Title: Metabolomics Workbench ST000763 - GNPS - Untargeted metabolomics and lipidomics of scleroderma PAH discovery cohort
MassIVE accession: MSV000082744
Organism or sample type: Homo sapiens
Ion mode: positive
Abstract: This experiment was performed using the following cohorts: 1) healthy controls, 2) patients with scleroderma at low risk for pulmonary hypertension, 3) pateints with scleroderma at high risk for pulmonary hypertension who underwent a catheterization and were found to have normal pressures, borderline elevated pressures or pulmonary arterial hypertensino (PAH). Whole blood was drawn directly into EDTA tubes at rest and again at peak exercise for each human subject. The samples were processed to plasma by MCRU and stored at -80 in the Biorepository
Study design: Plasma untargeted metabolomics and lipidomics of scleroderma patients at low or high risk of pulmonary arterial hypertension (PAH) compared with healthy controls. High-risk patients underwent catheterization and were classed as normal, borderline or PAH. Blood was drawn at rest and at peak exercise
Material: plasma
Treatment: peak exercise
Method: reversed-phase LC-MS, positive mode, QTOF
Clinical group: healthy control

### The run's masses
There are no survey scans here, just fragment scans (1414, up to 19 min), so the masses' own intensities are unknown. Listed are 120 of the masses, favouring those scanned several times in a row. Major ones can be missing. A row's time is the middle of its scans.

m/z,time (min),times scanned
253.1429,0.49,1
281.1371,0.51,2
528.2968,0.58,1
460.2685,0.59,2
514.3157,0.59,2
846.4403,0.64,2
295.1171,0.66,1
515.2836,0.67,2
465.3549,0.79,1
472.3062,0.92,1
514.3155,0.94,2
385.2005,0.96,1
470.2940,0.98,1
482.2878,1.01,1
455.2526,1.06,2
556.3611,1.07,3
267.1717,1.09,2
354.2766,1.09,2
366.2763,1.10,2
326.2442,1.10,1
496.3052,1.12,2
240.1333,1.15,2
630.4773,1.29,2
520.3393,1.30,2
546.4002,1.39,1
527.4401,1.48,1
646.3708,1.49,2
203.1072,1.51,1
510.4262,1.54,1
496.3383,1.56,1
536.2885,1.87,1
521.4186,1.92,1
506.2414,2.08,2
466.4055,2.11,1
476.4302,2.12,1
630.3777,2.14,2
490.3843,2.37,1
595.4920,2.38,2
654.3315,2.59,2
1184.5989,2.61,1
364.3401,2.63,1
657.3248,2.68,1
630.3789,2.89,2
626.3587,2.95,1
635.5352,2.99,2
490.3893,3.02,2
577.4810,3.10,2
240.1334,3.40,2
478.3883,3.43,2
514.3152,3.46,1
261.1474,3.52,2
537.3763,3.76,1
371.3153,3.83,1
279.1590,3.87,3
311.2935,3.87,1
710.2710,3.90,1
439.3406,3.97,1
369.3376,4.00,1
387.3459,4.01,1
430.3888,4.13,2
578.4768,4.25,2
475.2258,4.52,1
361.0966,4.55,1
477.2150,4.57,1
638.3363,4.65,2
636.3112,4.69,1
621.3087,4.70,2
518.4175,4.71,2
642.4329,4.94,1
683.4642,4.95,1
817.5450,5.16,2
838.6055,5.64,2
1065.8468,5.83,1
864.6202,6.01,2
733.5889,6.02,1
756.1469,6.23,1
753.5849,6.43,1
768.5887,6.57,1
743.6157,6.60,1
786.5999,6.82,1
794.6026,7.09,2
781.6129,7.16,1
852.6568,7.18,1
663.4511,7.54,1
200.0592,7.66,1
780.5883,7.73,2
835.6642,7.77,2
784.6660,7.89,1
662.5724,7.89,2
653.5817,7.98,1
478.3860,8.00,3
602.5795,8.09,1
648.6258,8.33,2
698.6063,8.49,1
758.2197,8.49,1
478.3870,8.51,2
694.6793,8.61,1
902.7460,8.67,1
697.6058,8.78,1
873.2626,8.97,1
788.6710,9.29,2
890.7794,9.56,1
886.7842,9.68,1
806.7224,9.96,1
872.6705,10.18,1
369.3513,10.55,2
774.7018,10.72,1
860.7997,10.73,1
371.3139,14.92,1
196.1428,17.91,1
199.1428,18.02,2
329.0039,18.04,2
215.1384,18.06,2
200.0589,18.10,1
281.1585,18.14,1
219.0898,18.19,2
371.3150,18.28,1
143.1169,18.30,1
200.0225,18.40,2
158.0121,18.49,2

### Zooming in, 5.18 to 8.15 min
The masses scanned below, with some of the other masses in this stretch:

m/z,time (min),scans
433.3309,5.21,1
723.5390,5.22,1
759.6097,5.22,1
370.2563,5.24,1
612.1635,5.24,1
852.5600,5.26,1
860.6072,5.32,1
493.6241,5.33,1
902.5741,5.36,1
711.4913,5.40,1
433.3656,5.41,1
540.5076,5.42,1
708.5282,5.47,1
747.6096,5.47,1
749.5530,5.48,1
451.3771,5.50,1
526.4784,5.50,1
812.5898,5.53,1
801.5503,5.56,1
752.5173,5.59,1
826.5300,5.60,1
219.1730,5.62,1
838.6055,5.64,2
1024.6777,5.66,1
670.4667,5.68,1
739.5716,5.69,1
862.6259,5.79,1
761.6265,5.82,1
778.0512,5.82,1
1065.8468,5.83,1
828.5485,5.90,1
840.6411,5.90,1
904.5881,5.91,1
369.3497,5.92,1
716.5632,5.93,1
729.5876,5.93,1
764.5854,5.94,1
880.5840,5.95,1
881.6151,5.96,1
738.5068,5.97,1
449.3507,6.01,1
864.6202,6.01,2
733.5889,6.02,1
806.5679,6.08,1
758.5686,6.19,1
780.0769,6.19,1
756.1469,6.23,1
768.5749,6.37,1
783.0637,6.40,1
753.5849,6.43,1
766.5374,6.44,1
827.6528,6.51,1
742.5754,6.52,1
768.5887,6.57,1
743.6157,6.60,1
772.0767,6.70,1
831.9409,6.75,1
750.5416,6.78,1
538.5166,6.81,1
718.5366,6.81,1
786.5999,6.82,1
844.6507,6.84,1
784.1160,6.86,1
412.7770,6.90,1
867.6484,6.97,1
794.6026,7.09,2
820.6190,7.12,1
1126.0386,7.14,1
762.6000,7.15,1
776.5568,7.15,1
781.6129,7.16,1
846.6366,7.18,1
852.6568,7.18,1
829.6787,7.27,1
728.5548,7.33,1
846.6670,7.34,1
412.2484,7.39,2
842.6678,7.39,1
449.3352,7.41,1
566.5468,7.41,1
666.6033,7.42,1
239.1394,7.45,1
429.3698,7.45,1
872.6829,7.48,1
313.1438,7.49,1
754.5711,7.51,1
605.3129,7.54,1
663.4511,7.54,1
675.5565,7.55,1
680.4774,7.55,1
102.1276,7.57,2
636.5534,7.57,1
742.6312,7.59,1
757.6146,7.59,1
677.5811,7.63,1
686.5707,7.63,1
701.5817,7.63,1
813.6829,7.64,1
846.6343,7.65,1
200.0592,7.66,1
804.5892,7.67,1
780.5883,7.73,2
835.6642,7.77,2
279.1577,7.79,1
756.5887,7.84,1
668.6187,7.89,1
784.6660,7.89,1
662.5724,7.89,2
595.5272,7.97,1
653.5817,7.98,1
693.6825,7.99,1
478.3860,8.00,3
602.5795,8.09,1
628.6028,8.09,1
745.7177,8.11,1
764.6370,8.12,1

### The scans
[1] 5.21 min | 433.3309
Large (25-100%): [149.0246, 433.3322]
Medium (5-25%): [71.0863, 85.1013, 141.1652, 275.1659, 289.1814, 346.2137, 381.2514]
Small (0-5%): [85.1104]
Composition C27H45O4+; not identified further. This scan alone may not settle the call.

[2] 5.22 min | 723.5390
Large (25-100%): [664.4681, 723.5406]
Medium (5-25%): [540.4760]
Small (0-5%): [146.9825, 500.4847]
A weak lead: SM 34:2;O2, C39H77N2O6P, [M+Na]+.
Annotated peaks:
  664.4681: C36H68NNaO6P+ loss of C3H9N
  723.5406: precursor

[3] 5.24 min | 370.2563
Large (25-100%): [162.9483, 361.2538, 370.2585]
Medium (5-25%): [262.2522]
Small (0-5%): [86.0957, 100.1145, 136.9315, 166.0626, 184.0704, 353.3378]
Fragments with one fitting formula: 86.0957 C5H12N+.

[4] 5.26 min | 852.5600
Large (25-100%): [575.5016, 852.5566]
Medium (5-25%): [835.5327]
phosphatidylinositol; PI 34:2; C43H79O13P; [M+NH4]+.
Annotated peaks:
  575.5016: C37H67O4+
  835.5327: C43H80O13P+ loss of NH3
  852.5566: precursor

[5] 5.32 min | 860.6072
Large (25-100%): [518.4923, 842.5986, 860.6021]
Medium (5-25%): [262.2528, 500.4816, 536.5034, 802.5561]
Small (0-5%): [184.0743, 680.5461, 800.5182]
Level 3: C46H85NO13 | [M+H]+ | Hex2Cer 18:2;O2/16:0 or isomer. Class: dihexosylceramide.
Annotated peaks:
  262.2528: C18H32N+
  500.4816: C34H62NO+
  518.4923: C34H64NO2+
  536.5034: C34H66NO3+
  680.5461: C40H74NO7+ loss of C6H12O6
  842.5986: C46H84NO12+ loss of H2O
  860.6021: precursor

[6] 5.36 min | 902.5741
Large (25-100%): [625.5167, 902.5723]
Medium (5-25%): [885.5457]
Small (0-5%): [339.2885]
Likely formula C47H81O13P ([M+NH4]+, ion C47H85NO13P+).
Annotated peaks:
  339.2885: C21H39O3+
  885.5457: C47H82O13P+ loss of NH3
  902.5723: precursor

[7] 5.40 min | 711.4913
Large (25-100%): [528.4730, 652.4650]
Ion formula probably C42H67N2O7+. Another ion of the same compound would help confirm this.

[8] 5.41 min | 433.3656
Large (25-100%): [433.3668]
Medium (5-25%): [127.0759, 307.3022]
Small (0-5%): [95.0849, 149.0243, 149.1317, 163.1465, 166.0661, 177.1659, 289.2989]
Fragments with one fitting formula: 127.0759 C7H11O2+.

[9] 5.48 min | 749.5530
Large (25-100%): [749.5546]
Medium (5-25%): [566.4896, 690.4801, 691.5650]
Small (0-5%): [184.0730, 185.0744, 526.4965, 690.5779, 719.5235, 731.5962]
Likely formula C41H79N2O6P ([M+Na]+, ion C41H79N2NaO6P+). Class: Sphingolipids.
Annotated peaks:
  690.4801: C38H70NNaO6P+ loss of C3H9N
  749.5546: precursor

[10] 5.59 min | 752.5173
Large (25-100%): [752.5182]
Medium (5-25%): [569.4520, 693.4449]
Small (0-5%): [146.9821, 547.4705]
Likely formula C40H76NO8P ([M+Na]+, ion C40H76NNaO8P+). Class: Glycerophospholipids.
Annotated peaks:
  146.9821: C2H5NaO4P+
  693.4449: C37H67NaO8P+ loss of C3H9N
  752.5182: precursor

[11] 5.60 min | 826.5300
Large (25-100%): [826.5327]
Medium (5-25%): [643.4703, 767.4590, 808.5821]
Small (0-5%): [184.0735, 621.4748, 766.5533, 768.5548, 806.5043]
Likely formula C46H78NO8P ([M+Na]+, ion C46H78NNaO8P+).
Annotated peaks:
  767.4590: C43H69NaO8P+ loss of C3H9N
  826.5327: precursor

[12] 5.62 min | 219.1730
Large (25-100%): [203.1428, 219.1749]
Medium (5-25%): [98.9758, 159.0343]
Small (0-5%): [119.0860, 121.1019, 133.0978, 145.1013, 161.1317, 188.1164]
Composition C15H23O+; not identified further.
Annotated peaks:
  119.0860: C9H11+ loss of C6H12O
  121.1019: C9H13+ loss of C6H10O
  145.1013: C11H13+ loss of C4H10O
  161.1317: C12H17+ loss of C3H6O
  203.1428: C14H19O+ loss of CH4
  219.1749: precursor

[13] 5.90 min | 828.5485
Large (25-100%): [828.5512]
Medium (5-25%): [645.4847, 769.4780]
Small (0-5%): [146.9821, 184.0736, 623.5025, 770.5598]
Likely formula C46H80NO8P ([M+Na]+, ion C46H80NNaO8P+). Class: Glycerophospholipids.
Annotated peaks:
  769.4780: C43H71NaO8P+ loss of C3H9N
  828.5512: precursor

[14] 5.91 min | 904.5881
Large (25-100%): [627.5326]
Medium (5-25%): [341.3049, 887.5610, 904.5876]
Likely formula C47H83O13P ([M+NH4]+, ion C47H87NO13P+). Class: Glycerophospholipids.
Annotated peaks:
  341.3049: C21H41O3+
  627.5326: C41H71O4+
  887.5610: C47H84O13P+ loss of NH3
  904.5876: precursor

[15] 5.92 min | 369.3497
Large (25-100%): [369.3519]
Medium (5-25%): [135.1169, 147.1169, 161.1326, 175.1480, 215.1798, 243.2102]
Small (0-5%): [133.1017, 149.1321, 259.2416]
Composition C27H45+; not identified further. Class: Steroids and steroid derivatives.
Annotated peaks:
  133.1017: C10H13+
  135.1169: C10H15+
  147.1169: C11H15+
  149.1321: C11H17+
  161.1326: C12H17+
  175.1480: C13H19+ loss of C14H26
  215.1798: C16H23+ loss of C11H22
  243.2102: C18H27+ loss of C9H18
  259.2416: C19H31+ loss of C8H14
  369.3519: precursor

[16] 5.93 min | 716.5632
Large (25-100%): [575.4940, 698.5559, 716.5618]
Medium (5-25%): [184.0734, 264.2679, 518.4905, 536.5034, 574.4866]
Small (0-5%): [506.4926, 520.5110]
Likely formula C40H77NO9 ([M+H]+, ion C40H78NO9+). Class: Sphingolipids.
Annotated peaks:
  264.2679: C18H34N+
  506.4926: C33H64NO2+
  518.4905: C34H64NO2+ loss of C6H14O7
  520.5110: C34H66NO2+ loss of C6H12O7
  536.5034: C34H66NO3+ loss of C6H12O6
  698.5559: C40H76NO8+ loss of H2O
  716.5618: precursor

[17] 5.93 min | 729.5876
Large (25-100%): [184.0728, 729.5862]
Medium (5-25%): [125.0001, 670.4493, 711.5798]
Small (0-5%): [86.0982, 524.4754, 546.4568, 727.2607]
[M+H]+ of SM 36:2;O2, C41H81N2O6P (rule-based lipid annotation).
Annotated peaks:
  125.0001: C2H6O4P+
  184.0728: C5H15NO4P+
  711.5798: C41H80N2O5P+ loss of H2O
  729.5862: precursor

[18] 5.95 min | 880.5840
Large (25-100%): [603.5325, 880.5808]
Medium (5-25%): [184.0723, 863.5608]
Lipid: PI 36:2 (C45H83O13P, [M+NH4]+).
Annotated peaks:
  603.5325: C39H71O4+
  863.5608: C45H84O13P+ loss of NH3
  880.5808: precursor

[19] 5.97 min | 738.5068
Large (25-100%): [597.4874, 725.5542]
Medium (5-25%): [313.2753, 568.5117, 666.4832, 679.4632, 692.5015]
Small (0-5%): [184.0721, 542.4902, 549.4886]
Level 3: PE 36:5 | C41H72NO8P | [M+H]+. Sum composition; the individual chains are not resolved.
Annotated peaks:
  313.2753: C19H37O3+
  549.4886: C35H65O4+ loss of C6H8NO4P
  568.5117: C38H66NO2+ loss of C3H7O6P
  597.4874: C39H65O4+ loss of C2H8NO4P
  666.4832: C38H69NO6P+ loss of C3H4O2
  692.5015: C40H71NO6P+ loss of CH2O2

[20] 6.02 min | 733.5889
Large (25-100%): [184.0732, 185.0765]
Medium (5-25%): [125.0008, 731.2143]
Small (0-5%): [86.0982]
A weak lead: PC O-32:2, C40H78NO7P, [M+NH4]+. Another ion of the same compound would help confirm this.
Annotated peaks:
  125.0008: C2H6O4P+
  184.0732: C5H15NO4P+

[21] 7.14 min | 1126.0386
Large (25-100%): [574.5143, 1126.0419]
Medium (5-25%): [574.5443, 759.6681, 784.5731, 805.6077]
Ion formula probably C70H138N2NaO6+. Another ion of the same compound would help confirm this. Much of the strong signal is not assigned to this ion.

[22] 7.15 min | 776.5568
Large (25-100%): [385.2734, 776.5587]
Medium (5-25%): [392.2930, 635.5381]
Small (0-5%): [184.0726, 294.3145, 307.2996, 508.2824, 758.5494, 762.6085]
A weak lead: PE O-40:7, C45H78NO7P, [M+H]+.
Annotated peaks:
  508.2824: C27H43NO6P+
  776.5587: precursor

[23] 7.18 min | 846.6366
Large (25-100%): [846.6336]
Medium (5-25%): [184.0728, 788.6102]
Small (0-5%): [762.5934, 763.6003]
A weak lead: PC O-42:7, C50H88NO7P, [M+H]+. This scan alone may not settle the call.
Annotated peaks:
  184.0728: C5H15NO4P+
  762.5934: C49H81NO3P+
  763.6003: C46H84O6P+ loss of C4H5NO
  788.6102: C48H85O6P+•
  846.6336: precursor

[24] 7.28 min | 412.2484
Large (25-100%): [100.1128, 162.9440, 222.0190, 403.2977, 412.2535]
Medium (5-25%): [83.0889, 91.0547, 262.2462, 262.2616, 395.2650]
Fragments with one fitting formula: 100.1128 C6H14N+, 91.0547 C7H7+.

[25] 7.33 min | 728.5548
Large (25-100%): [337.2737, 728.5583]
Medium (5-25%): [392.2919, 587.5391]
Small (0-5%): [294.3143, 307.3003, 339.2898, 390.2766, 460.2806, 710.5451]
A weak lead: PE O-36:3, C41H78NO7P, [M+H]+.
Annotated peaks:
  307.3003: C21H39O+
  337.2737: C21H37O3+
  339.2898: C21H39O3+
  392.2919: C20H43NO4P+
  460.2806: C23H43NO6P+
  587.5391: C39H71O3+ loss of C2H8NO4P
  710.5451: C41H77NO6P+ loss of H2O
  728.5583: precursor

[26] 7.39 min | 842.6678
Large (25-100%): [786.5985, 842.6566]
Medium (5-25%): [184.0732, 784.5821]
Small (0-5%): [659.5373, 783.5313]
Likely formula C48H92NO8P ([M+H]+, ion C48H93NO8P+). Class: Glycerophospholipids.
Annotated peaks:
  184.0732: C5H15NO4P+
  784.5821: C44H83NO8P+ loss of C4H10
  786.5985: C44H85NO8P+ loss of C4H8
  842.6566: precursor

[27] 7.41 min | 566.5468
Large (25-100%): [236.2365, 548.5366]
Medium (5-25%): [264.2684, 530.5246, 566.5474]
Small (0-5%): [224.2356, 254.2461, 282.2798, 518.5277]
A weak lead: Cer 36:1;O2, C36H71NO3, [M+H]+.
Annotated peaks:
  236.2365: C16H30N+
  254.2461: C16H32NO+
  264.2684: C18H34N+
  548.5366: C36H70NO2+ loss of H2O
  566.5474: precursor

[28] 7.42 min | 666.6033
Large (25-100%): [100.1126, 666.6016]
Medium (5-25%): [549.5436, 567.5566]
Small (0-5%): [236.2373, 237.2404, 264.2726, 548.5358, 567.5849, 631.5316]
Ion formula probably C41H80NO5+. This scan alone may not settle the call.
Annotated peaks:
  236.2373: C16H30N+
  666.6016: precursor

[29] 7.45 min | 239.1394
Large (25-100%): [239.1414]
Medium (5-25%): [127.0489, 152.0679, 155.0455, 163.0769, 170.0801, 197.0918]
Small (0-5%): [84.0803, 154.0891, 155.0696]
Fragments with one fitting formula: 84.0803 C5H10N+. Commonly read as 84.0803 (lysine or pipecolate immonium), though other structures fit.

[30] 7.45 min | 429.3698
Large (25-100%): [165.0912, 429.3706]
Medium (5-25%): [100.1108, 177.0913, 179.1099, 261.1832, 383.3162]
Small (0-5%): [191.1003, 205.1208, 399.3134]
Composition C29H49O2+; not identified further. This scan alone may not settle the call.
Annotated peaks:
  165.0912: C10H13O2+
  177.0913: C11H13O2+
  261.1832: C17H25O2+ loss of C12H24
  429.3706: precursor

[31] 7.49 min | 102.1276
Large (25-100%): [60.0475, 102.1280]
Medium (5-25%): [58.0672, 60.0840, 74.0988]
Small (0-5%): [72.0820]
Ion formula probably C6H16N+. Much of the strong signal is not assigned to this ion.

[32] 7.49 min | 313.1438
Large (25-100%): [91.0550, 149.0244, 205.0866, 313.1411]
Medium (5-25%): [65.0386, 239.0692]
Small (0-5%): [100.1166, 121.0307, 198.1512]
Likely Benzyl butyl phthalate, CCCCOC(=O)c1ccccc1C(=O)OCc1ccccc1 or a close isomer (C19H20O4, [M+H]+). Class: Benzene and substituted derivatives.
Annotated peaks:
  65.0386: C5H5+
  91.0550: C7H7+
  149.0244: C8H5O3+ loss of C11H16O
  205.0866: C12H13O3+ loss of C7H8O
  239.0692: C15H11O3+ loss of C4H10O
  313.1411: precursor
Ranked candidates for C19H20O4 [M+H]+:
  Benzyl butyl phthalate, CCCCOC(=O)c1ccccc1C(=O)OCc1ccccc1: 0.45
  none of these: 0.55

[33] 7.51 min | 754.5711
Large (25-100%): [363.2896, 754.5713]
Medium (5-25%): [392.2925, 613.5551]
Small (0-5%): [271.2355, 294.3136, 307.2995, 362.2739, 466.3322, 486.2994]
A weak lead: PE O-38:4, C43H80NO7P, [M+H]+.
Annotated peaks:
  363.2896: C23H39O3+
  486.2994: C25H45NO6P+
  613.5551: C41H73O3+ loss of C2H8NO4P
  754.5713: precursor

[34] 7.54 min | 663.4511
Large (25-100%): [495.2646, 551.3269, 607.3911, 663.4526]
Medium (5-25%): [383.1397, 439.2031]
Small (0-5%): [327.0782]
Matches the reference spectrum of Tris(2,4-di-tert-butylphenyl)phosphate. Formula C42H63O4P, ion [M+H]+, structure CC(C)(C)c1ccc(OP(=O)(Oc2ccc(C(C)(C)C)cc2C(C)(C)C)Oc2ccc(C(C)(C)C)cc2C(C)(C)C)c(C(C)(C)C)c1.
Annotated peaks:
  383.1397: C22H24O4P+
  439.2031: C26H32O4P+
  495.2646: C30H40O4P+ loss of C12H24
  551.3269: C34H48O4P+ loss of C8H16
  607.3911: C38H56O4P+ loss of C4H8
  663.4526: precursor

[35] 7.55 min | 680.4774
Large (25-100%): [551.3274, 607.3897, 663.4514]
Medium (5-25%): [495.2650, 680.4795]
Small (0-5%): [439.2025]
Elutes with scan 34, and the two masses fit one molecule, C42H63O4P, as [M+H]+ there and [M+NH4]+ here. Likely Tris(2,4-di-tert-butylphenyl)phosphate, CC(C)(C)c1ccc(OP(=O)(Oc2ccc(C(C)(C)C)cc2C(C)(C)C)Oc2ccc(C(C)(C)C)cc2C(C)(C)C)c(C(C)(C)C)c1 (C42H63O4P, [M+NH4]+).
Annotated peaks:
  439.2025: C26H32O4P+
  495.2650: C30H40O4P+ loss of C12H27N
  551.3274: C34H48O4P+ loss of C8H19N
  607.3897: C38H56O4P+ loss of C4H11N
  663.4514: C42H64O4P+ loss of NH3
  680.4795: precursor
Ranked candidates for C42H63O4P [M+NH4]+:
  Tris(2,4-di-tert-butylphenyl)phosphate, CC(C)(C)c1ccc(OP(=O)(Oc2ccc(C(C)(C)C)cc2C(C)(C)C)Oc2ccc(C(C)(C)C)cc2C(C)(C)C)c(C(C)(C)C)c1: 0.73
  tris(3,5-ditert-butylphenyl) phosphate, CC(C)(C)c1cc(OP(=O)(Oc2cc(C(C)(C)C)cc(C(C)(C)C)c2)Oc2cc(C(C)(C)C)cc(C(C)(C)C)c2)cc(C(C)(C)C)c1: 0.04
  none of these: 0.23

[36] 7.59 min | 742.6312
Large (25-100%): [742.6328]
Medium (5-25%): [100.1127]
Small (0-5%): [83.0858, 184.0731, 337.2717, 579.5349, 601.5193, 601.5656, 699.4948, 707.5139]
Ranked ion formulas (unconfirmed): C47H84NO5+, score 0.42. Fragments with one fitting formula: 100.1127 C6H14N+, 83.0858 C6H11+.

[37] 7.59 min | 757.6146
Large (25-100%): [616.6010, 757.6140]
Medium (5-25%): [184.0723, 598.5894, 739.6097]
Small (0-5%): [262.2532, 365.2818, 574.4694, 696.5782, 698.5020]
Ranked ion formulas (unconfirmed): C43H86N2O6P+, score 0.08. Mass differences fit H2O to 739.6097, C2H8NO4P to 616.6010.

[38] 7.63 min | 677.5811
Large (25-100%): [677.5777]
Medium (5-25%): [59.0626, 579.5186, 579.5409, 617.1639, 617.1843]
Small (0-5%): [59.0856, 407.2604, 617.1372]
Ion formula probably C41H77N2O5+. Another ion of the same compound would help confirm this.

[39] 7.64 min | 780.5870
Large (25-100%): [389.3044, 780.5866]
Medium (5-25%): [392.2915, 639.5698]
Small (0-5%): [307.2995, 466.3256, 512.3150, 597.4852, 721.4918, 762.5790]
A weak lead: PE O-40:5, C45H82NO7P, [M+H]+.
Annotated peaks:
  389.3044: C25H41O3+
  392.2915: C20H43NO4P+
  512.3150: C27H47NO6P+
  639.5698: C43H75O3+ loss of C2H8NO4P
  780.5866: precursor

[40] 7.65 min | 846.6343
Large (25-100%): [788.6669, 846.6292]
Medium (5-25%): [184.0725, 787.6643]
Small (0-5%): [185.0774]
Ion formula probably C50H89NO7P+. This scan alone may not settle the call. Much of the strong signal is not assigned to this ion.

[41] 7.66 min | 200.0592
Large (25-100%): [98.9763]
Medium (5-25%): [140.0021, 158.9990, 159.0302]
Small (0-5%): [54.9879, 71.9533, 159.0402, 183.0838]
Probably not a sample metabolite as such: calcium adduct ion, CaC7H14NO3+.

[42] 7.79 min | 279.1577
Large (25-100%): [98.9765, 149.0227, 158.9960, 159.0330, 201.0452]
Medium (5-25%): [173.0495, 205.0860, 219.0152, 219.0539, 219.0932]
Probably not a sample metabolite as such: calcium adduct ion, CaC10H27N2O4+.

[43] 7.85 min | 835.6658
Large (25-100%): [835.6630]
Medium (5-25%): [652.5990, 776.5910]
Lipid SM 42:2;O2 (C47H93N2O6P, [M+Na]+); chains and positions are not fixed.
Annotated peaks:
  776.5910: C44H84NNaO6P+ loss of C3H9N
  835.6630: precursor

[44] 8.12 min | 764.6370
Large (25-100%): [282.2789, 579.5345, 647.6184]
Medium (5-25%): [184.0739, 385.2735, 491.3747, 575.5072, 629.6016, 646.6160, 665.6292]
A weak lead: HexCer 40:2;O2, C46H87NO8, [M+H-H2O]+.
Annotated peaks:
  282.2789: C18H36NO+
  385.2735: C25H37O3+
  491.3747: C30H51O5+
  575.5072: C37H67O4+ loss of C9H19NO3
  579.5345: C37H71O4+ loss of C9H15NO3
  646.6160: C42H80NO3+ loss of C4H6O4

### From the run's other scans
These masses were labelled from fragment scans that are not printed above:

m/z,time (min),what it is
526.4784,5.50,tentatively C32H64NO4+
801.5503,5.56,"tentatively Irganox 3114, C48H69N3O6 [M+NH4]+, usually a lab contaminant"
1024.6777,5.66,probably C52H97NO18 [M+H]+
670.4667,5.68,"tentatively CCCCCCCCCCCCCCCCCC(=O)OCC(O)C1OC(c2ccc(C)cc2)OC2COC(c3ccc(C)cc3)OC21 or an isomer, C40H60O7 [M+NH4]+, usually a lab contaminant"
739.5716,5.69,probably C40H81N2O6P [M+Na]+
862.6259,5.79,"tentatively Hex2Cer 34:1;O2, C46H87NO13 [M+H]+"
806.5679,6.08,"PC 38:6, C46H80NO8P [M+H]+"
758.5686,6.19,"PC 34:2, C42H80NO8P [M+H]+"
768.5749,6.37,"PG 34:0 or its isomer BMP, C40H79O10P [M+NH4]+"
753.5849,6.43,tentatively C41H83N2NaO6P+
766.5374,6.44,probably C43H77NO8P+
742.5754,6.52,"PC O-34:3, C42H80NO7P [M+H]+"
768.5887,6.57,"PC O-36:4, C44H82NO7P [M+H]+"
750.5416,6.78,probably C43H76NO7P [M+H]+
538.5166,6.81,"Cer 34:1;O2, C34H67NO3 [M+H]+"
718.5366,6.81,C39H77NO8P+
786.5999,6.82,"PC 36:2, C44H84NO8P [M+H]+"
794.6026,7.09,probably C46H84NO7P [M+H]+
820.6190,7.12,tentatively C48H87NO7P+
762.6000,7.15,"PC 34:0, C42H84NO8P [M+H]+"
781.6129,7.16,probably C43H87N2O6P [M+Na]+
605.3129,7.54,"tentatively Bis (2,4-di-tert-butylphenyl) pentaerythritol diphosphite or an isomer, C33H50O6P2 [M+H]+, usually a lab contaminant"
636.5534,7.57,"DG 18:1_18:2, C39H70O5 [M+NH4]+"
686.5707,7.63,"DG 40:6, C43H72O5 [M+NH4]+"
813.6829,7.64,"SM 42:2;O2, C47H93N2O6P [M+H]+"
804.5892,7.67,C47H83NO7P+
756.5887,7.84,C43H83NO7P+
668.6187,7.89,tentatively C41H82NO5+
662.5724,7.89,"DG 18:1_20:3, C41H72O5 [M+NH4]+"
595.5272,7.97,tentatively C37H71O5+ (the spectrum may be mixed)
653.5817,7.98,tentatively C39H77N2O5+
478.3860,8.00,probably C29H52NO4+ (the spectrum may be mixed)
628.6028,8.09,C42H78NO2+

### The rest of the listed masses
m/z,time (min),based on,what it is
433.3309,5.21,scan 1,probably C27H45O4+
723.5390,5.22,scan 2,"tentatively SM 34:2;O2, C39H77N2O6P [M+Na]+"
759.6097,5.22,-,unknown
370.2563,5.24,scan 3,unknown
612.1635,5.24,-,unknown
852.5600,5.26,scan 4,"PI 34:2, C43H79O13P [M+NH4]+"
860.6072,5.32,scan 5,"tentatively Hex2Cer 18:2;O2/16:0 or an isomer, C46H85NO13 [M+H]+"
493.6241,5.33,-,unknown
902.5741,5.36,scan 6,probably C47H81O13P [M+NH4]+
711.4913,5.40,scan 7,tentatively C42H67N2O7+
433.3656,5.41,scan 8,unknown
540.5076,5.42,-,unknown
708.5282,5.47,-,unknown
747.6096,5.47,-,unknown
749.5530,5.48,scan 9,probably C41H79N2O6P [M+Na]+
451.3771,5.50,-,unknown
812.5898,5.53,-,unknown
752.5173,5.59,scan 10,probably C40H76NO8P [M+Na]+
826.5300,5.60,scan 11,probably C46H78NO8P [M+Na]+
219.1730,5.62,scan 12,C15H23O+
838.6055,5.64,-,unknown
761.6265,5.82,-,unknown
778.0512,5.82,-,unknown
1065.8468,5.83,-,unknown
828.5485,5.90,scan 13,probably C46H80NO8P [M+Na]+
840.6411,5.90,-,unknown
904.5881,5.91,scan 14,probably C47H83O13P [M+NH4]+
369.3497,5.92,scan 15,C27H45+
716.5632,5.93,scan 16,probably C40H77NO9 [M+H]+
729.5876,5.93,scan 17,"SM 36:2;O2, C41H81N2O6P [M+H]+"
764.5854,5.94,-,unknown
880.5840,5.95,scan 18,"PI 36:2, C45H83O13P [M+NH4]+"
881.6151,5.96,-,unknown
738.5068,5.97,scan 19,"PE 36:5, C41H72NO8P [M+H]+"
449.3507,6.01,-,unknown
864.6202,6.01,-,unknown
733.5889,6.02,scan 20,"tentatively PC O-32:2, C40H78NO7P [M+NH4]+"
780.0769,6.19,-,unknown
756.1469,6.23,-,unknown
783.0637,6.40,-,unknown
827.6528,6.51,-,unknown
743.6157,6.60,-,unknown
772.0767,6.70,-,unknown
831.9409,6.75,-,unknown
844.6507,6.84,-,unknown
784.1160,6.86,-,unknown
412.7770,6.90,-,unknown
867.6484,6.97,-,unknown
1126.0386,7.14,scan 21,tentatively C70H138N2NaO6+ (the spectrum may be mixed)
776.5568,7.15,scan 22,"tentatively PE O-40:7, C45H78NO7P [M+H]+"
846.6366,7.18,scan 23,"tentatively PC O-42:7, C50H88NO7P [M+H]+"
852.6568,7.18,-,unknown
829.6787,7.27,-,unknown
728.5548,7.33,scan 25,"tentatively PE O-36:3, C41H78NO7P [M+H]+"
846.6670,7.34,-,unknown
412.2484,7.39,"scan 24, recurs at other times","unknown (perhaps background, or a peak's tail)"
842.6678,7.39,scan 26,probably C48H92NO8P [M+H]+
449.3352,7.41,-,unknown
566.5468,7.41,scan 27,"tentatively Cer 36:1;O2, C36H71NO3 [M+H]+"
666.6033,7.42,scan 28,tentatively C41H80NO5+
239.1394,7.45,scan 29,unknown
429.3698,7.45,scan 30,probably C29H49O2+
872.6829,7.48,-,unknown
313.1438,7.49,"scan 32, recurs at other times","likely Benzyl butyl phthalate or an isomer, C19H20O4 [M+H]+, usually a lab contaminant (perhaps background, or a peak's tail)"
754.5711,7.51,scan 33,"tentatively PE O-38:4, C43H80NO7P [M+H]+"
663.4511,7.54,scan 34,"putatively Tris(2,4-di-tert-butylphenyl)phosphate, C42H63O4P [M+H]+, usually a lab contaminant"
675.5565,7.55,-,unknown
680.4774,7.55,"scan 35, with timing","probably [M+NH4]+ of the molecule that gives 663.4511 (putatively Tris(2,4-di-tert-butylphenyl)phosphate), usually a lab contaminant"
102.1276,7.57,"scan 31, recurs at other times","tentatively C6H16N+ (the spectrum may be mixed) (perhaps background, or a peak's tail)"
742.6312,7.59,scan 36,unknown
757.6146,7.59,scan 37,unknown
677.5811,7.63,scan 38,tentatively C41H77N2O5+
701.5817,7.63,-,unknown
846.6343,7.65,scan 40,tentatively C50H89NO7P+ (the spectrum may be mixed)
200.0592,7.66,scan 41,probably a calcium adduct ion
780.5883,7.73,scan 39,"tentatively PE O-40:5, C45H82NO7P [M+H]+"
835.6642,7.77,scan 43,"SM 42:2;O2, C47H93N2O6P [M+Na]+"
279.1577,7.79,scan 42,probably a calcium adduct ion
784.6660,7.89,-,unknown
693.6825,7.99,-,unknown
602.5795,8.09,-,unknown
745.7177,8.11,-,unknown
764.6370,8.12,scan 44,"tentatively HexCer 40:2;O2, C46H87NO8 [M+H-H2O]+"

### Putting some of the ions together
- At 7.54 min, 2 masses probably come from one molecule, putatively Tris(2,4-di-tert-butylphenyl)phosphate (C42H63O4P), usually a lab contaminant: 663.4511 [M+H]+ and 680.4774 [M+NH4]+.